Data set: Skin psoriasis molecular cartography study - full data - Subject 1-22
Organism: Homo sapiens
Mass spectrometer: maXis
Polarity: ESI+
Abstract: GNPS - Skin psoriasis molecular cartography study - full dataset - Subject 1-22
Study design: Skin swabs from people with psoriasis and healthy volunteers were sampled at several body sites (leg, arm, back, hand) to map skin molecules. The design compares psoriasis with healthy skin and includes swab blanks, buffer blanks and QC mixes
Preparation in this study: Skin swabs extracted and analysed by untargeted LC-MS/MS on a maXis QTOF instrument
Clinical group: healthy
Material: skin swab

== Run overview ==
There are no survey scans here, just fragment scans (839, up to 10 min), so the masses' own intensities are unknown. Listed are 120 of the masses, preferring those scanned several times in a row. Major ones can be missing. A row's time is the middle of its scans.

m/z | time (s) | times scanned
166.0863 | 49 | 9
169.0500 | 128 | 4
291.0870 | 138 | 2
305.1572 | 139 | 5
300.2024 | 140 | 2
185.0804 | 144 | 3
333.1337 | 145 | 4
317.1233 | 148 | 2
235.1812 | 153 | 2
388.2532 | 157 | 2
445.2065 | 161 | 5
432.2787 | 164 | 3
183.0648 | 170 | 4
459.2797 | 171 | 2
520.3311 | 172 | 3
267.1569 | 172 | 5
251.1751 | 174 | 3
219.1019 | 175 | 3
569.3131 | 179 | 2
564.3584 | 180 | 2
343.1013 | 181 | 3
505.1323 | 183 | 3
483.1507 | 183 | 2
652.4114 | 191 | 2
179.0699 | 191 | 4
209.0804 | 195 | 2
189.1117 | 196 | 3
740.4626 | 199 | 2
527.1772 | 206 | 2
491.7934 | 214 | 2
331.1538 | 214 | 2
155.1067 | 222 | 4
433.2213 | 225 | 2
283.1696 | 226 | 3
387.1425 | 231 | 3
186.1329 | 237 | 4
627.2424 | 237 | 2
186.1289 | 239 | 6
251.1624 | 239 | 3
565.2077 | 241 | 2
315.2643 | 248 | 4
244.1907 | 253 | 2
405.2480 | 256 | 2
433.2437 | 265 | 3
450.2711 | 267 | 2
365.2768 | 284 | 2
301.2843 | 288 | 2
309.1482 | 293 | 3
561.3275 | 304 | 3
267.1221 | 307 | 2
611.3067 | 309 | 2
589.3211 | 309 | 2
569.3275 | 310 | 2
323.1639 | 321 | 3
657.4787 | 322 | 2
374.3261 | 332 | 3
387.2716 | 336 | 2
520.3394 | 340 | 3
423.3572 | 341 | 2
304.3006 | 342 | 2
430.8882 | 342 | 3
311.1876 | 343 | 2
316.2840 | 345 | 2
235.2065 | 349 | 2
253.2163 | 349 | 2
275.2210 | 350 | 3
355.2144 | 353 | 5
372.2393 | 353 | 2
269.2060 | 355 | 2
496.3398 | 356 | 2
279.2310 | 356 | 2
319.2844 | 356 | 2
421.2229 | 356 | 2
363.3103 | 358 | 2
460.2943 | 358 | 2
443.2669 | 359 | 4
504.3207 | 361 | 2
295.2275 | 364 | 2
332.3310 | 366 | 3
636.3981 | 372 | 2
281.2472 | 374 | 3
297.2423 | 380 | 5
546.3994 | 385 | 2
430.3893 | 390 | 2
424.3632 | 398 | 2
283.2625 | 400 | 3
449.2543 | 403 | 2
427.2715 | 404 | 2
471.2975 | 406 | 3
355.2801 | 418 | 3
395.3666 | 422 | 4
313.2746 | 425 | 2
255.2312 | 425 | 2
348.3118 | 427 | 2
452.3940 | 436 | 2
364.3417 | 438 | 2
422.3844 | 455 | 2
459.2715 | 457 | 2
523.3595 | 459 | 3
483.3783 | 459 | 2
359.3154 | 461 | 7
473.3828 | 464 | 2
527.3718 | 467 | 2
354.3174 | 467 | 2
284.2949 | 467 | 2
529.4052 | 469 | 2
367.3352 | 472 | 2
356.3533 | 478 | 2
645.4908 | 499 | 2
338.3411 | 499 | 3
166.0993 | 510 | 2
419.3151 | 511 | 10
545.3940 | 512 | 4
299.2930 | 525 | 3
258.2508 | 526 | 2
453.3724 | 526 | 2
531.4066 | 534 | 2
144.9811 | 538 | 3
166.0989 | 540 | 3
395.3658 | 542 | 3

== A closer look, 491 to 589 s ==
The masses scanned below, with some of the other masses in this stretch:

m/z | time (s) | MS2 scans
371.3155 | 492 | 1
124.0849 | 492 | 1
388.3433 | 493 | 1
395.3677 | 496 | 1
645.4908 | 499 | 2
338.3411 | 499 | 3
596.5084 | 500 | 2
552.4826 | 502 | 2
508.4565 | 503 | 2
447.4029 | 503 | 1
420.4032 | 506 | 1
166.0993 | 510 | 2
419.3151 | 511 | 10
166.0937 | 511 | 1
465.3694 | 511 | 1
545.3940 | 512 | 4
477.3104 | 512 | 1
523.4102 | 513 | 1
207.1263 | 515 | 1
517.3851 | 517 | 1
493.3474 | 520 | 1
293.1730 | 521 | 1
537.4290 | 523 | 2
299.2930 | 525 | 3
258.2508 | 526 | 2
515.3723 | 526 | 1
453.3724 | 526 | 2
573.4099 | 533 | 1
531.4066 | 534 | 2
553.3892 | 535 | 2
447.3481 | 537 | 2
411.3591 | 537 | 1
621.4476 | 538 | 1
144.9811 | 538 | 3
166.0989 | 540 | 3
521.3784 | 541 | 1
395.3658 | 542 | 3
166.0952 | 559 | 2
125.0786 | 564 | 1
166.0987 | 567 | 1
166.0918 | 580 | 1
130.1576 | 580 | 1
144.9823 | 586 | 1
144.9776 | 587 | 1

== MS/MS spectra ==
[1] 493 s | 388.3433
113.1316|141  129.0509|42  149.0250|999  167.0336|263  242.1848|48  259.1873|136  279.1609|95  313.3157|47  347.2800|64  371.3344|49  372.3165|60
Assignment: Tentative composition C22H46NO4+. This ion alone may not settle the call.

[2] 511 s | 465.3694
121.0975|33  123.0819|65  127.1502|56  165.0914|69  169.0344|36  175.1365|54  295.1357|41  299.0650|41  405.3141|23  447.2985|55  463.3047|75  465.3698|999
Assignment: Tentative composition C30H50NaO2+. This ion alone may not settle the call.

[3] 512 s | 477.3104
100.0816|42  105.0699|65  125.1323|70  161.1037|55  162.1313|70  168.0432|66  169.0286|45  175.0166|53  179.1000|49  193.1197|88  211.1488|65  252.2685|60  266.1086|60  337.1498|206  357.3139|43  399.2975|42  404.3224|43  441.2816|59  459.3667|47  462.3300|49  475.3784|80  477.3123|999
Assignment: Tentative composition C26H47NaO4P+. A better scan would help confirm this.

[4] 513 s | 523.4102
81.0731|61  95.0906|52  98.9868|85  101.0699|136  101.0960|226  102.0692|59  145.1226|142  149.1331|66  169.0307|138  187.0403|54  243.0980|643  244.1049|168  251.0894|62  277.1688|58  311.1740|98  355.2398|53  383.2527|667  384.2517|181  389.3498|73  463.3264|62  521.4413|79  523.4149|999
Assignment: Small ions: 149.1331 C11H17+, 101.0699 C4H9N2O+. Formula candidates: C30H55N2O5+, score 0.30.

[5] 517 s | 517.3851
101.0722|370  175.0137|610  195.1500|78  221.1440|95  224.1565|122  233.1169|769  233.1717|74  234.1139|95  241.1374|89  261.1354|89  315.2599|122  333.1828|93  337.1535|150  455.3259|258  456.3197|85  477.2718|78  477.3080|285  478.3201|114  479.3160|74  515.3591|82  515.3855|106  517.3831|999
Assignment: The ion is C30H54NaO5+. A better scan would help confirm this.

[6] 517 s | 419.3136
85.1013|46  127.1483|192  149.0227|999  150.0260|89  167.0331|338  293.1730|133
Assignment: Tentatively Diisononyl phthalate, CC(C)CCCCCCOC(=O)c1ccccc1C(=O)OCCCCCCC(C)C or a related isomer (C26H42O4, [M+H]+). Likely class: Benzene and substituted derivatives.
Annotated peaks:
- m/z 293.1730 C17H25O4+
- m/z 167.0331 C8H7O4+
- m/z 149.0227 C8H5O3+
- m/z 127.1483 C9H19+
- m/z 85.1013 C6H13+
Chance of each structure for C26H42O4 [M+H]+:
- Diisononyl phthalate, CC(C)CCCCCCOC(=O)c1ccccc1C(=O)OCCCCCCC(C)C, p=0.44
- Bis(3,5,5-trimethylhexyl) phthalate, CC(CCOC(=O)c1ccccc1C(=O)OCCC(C)CC(C)(C)C)CC(C)(C)C, p=0.06
- Di(2,6-dimethyl-4-heptyl) phthalate, CC(C)CC(CC(C)C)OC(=O)c1ccccc1C(=O)OC(CC(C)C)CC(C)C, p=0.03
- bis(4,6-dimethylheptyl) benzene-1,2-dicarboxylate, CC(C)CC(C)CCCOC(=O)c1ccccc1C(=O)OCCCC(C)CC(C)C, p=0.03
- other, p=0.44

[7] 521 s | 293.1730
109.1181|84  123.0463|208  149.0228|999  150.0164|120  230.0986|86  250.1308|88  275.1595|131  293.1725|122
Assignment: Tentative composition C17H25O4+. A better scan would help confirm this.
Annotated peaks:
- m/z 293.1725 C17H25O4+ (precursor)
- m/z 149.0228 C8H5O3+
Chance of each structure for C17H24O4 [M+H]+:
- monoisononyl phthalate, CC(C)CCCCCCOC(=O)c1ccccc1C(=O)O, p=0.04
- 2-[(3S)-2-methyloctan-3-yl]oxycarbonylbenzoic acid, CCCCCC(OC(=O)c1ccccc1C(=O)O)C(C)C, p=0.03
- 2-nonan-3-yloxycarbonylbenzoic acid, CCCCCCC(CC)OC(=O)c1ccccc1C(=O)O, p=0.03
- 2-{[(3-ethylheptan-2-yl)oxy]carbonyl}benzoic acid, CCCCC(CC)C(C)OC(=O)c1ccccc1C(=O)O, p=0.03
- other, p=0.87

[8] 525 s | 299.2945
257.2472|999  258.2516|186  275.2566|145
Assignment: C19H39O2+; most likely C19H38O2 as [M+H]+. No structure assigned. Likely class: Fatty Acyls. A better scan would help confirm this.
Annotated peaks:
- m/z 257.2472 C16H33O2+ loss of C3H6
Chance of each structure for C19H38O2 [M+H]+:
- Isopropyl palmitate, CCCCCCCCCCCCCCCC(=O)OC(C)C, p=0.40
- octyl undecanoate, CCCCCCCCCCC(=O)OCCCCCCCC, p=0.07
- octyl 9-methyldecanoate, CCCCCCCCOC(=O)CCCCCCCC(C)C, p=0.04
- octyl 8-methyldecanoate, CCCCCCCCOC(=O)CCCCCCC(C)CC, p=0.04
- 6-methylheptyl undecanoate, CCCCCCCCCCC(=O)OCCCCCC(C)C, p=0.03
- other, p=0.42

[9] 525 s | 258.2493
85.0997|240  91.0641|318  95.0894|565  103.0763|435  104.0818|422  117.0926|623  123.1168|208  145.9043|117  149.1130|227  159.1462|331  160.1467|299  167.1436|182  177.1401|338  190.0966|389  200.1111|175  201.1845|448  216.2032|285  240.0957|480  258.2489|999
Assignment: Precursor loses C3H6 to 216.2032.

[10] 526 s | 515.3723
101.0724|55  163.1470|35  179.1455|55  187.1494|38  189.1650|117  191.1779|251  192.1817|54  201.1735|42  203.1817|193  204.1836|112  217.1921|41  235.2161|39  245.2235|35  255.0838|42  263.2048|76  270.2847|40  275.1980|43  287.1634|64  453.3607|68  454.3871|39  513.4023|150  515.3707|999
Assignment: The ion is C32H51O5+.

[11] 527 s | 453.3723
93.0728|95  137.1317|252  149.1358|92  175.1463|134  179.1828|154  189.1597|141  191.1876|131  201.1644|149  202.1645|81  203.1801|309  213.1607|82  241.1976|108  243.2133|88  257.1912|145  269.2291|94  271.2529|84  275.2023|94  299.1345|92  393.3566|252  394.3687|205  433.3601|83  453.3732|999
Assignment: The ion is C31H49O2+.

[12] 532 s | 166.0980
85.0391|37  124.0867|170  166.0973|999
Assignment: Tentative composition C8H12N3O+. A better scan would help confirm this.
Annotated peaks:
- m/z 166.0973 C8H12N3O+ (precursor)
- m/z 124.0867 C6H10N3+ loss of C2H2O
- m/z 85.0391 C3H5N2O+ loss of C5H7N

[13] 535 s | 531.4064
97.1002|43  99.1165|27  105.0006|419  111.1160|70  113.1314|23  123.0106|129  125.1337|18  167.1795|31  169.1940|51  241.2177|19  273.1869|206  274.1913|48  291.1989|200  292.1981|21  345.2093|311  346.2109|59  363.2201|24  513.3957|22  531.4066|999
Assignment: C30H58O5S, [M+H]+, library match (level 2). SMILES CCCCCCCCCCCCOC(=O)CCSCCC(=O)OCCCCCCC(O)CCCCC Chain isomers are possible. Compound class: Organic acids and derivatives > Carboxylic acids and derivatives.
Annotated peaks:
- m/z 531.4066 C30H59O5S+ (precursor)
- m/z 513.3957 C30H57O4S+ loss of H2O
- m/z 363.2201 C18H35O5S+
- m/z 345.2093 C18H33O4S+
- m/z 291.1989 C15H31O3S+
- m/z 273.1869 C15H29O2S+
- m/z 241.2177 C15H29O2+
- m/z 169.1940 C12H25+
- m/z 167.1795 C12H23+
- m/z 123.0106 C3H7O3S+
- m/z 113.1314 C8H17+
- m/z 111.1160 C8H15+
- m/z 105.0006 C3H5O2S+
- m/z 99.1165 C7H15+
- m/z 97.1002 C7H13+

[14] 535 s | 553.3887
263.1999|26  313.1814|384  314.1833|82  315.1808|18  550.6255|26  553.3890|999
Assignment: Appears at about the same time as scan 13, and the two masses fit one molecule, C30H58O5S, as [M+H]+ there and [M+Na]+ here. That would make the ion C30H58NaO5S+.
Chance of each structure for C30H58O5S [M+Na]+:
- Didodecyl 3,3'-sulphinylbispropionate, CCCCCCCCCCCCOC(=O)CC[S+]([O-])CCC(=O)OCCCCCCCCCCCC, p=0.37
- other, p=0.63

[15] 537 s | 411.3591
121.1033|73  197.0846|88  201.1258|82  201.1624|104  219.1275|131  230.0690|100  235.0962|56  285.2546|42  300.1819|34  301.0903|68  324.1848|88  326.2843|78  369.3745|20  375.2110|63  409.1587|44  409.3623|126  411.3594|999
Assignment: Tentative composition C29H47O+. A better scan would help confirm this.

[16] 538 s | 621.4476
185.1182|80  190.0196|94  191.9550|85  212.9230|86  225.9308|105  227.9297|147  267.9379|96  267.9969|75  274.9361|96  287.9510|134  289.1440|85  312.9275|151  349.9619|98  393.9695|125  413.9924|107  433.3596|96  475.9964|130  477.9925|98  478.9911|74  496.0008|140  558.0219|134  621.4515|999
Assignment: Tentative composition C38H62NaO5+. This ion alone may not settle the call. Much of the strong signal is not assigned to this ion.

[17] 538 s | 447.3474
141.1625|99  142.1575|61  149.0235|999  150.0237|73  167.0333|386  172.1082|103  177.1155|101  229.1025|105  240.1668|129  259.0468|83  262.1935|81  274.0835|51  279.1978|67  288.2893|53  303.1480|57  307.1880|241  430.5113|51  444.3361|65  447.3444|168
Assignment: C28H47O4+; most likely C28H46O4 as [M+H]+. No structure assigned.
Annotated peaks:
- m/z 447.3444 C28H47O4+ (precursor)
- m/z 307.1880 C18H27O4+
- m/z 167.0333 C8H7O4+
- m/z 149.0235 C8H5O3+
- m/z 141.1625 C10H21+
Chance of each structure for C28H46O4 [M+H]+:
- bis(3-ethyl-2-methylheptan-2-yl) benzene-1,2-dicarboxylate, CCCCC(CC)C(C)(C)OC(=O)c1ccccc1C(=O)OC(C)(C)C(CC)CCCC, p=0.07
- bis(2-propylheptyl) benzene-1,2-dicarboxylate, CCCCCC(CCC)COC(=O)c1ccccc1C(=O)OCC(CCC)CCCCC, p=0.06
- CC(CCC(=O)OC(C)(C)C)C1CCC2C3C(O)CC4CC(=O)CCC4(C)C3CCC12C, p=0.05
- other, p=0.82

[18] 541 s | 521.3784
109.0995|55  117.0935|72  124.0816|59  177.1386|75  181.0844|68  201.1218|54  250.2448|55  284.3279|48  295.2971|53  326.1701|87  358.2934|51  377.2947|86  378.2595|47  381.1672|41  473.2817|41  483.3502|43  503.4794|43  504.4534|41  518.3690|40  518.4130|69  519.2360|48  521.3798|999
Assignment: Tentative composition C29H54NaO6+. A better scan would help confirm this.

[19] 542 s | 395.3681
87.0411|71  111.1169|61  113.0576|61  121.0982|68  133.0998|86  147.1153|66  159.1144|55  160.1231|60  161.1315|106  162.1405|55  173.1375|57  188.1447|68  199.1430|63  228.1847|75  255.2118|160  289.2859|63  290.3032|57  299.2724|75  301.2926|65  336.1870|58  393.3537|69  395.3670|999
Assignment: Tentative composition C29H47+. A better scan would help confirm this.

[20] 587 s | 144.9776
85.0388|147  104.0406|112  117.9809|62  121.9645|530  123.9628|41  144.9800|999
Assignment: Reads as inorganic or metal-containing ion.

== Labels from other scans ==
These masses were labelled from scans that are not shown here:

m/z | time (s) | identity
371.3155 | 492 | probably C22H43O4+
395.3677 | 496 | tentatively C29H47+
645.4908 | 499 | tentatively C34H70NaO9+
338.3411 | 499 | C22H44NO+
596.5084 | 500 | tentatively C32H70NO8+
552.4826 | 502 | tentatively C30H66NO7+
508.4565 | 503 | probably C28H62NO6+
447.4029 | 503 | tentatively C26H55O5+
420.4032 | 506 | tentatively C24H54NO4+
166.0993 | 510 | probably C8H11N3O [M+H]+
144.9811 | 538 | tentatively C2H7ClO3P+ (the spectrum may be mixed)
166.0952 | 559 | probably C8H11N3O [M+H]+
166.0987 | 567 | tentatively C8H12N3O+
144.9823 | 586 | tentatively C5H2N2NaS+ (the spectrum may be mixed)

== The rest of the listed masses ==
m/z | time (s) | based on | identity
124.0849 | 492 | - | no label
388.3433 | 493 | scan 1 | tentatively C22H46NO4+
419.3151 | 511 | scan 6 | tentatively Diisononyl phthalate or an isomer, C26H42O4 [M+H]+, usually a lab contaminant
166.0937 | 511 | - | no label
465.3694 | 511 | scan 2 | tentatively C30H50NaO2+
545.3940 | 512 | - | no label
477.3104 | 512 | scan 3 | tentatively C26H47NaO4P+
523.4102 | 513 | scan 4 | no label
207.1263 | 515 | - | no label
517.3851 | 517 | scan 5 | probably C30H54NaO5+
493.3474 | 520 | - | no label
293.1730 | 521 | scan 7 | tentatively C17H25O4+
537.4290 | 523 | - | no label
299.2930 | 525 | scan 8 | probably C19H38O2 [M+H]+
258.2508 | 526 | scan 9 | no label
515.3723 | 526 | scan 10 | probably C32H51O5+
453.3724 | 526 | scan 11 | probably C31H49O2+
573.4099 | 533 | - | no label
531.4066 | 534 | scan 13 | putatively CCCCCCCCCCCCOC(=O)CCSCCC(=O)OCCCCCCC(O)CCCCC or an isomer, C30H58O5S [M+H]+, usually a lab contaminant
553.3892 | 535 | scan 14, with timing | probably [M+Na]+ of the molecule that gives 531.4066 (putatively CCCCCCCCCCCCOC(=O)CCSCCC(=O)OCCCCCCC(O)CCCCC or an isomer), usually a lab contaminant
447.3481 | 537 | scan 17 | probably C28H46O4 [M+H]+
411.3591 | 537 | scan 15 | tentatively C29H47O+
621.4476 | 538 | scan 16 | tentatively C38H62NaO5+ (the spectrum may be mixed)
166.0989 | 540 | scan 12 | tentatively C8H12N3O+
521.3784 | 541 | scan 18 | tentatively C29H54NaO6+
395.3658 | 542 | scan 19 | tentatively C29H47+
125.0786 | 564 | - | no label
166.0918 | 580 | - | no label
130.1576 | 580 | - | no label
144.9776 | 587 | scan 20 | probably an inorganic or metal-containing ion

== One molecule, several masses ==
- At 534 s, 2 masses probably come from one molecule, putatively CCCCCCCCCCCCOC(=O)CCSCCC(=O)OCCCCCCC(O)CCCCC or an isomer (C30H58O5S), usually a lab contaminant: 531.4066 [M+H]+ and 553.3892 [M+Na]+.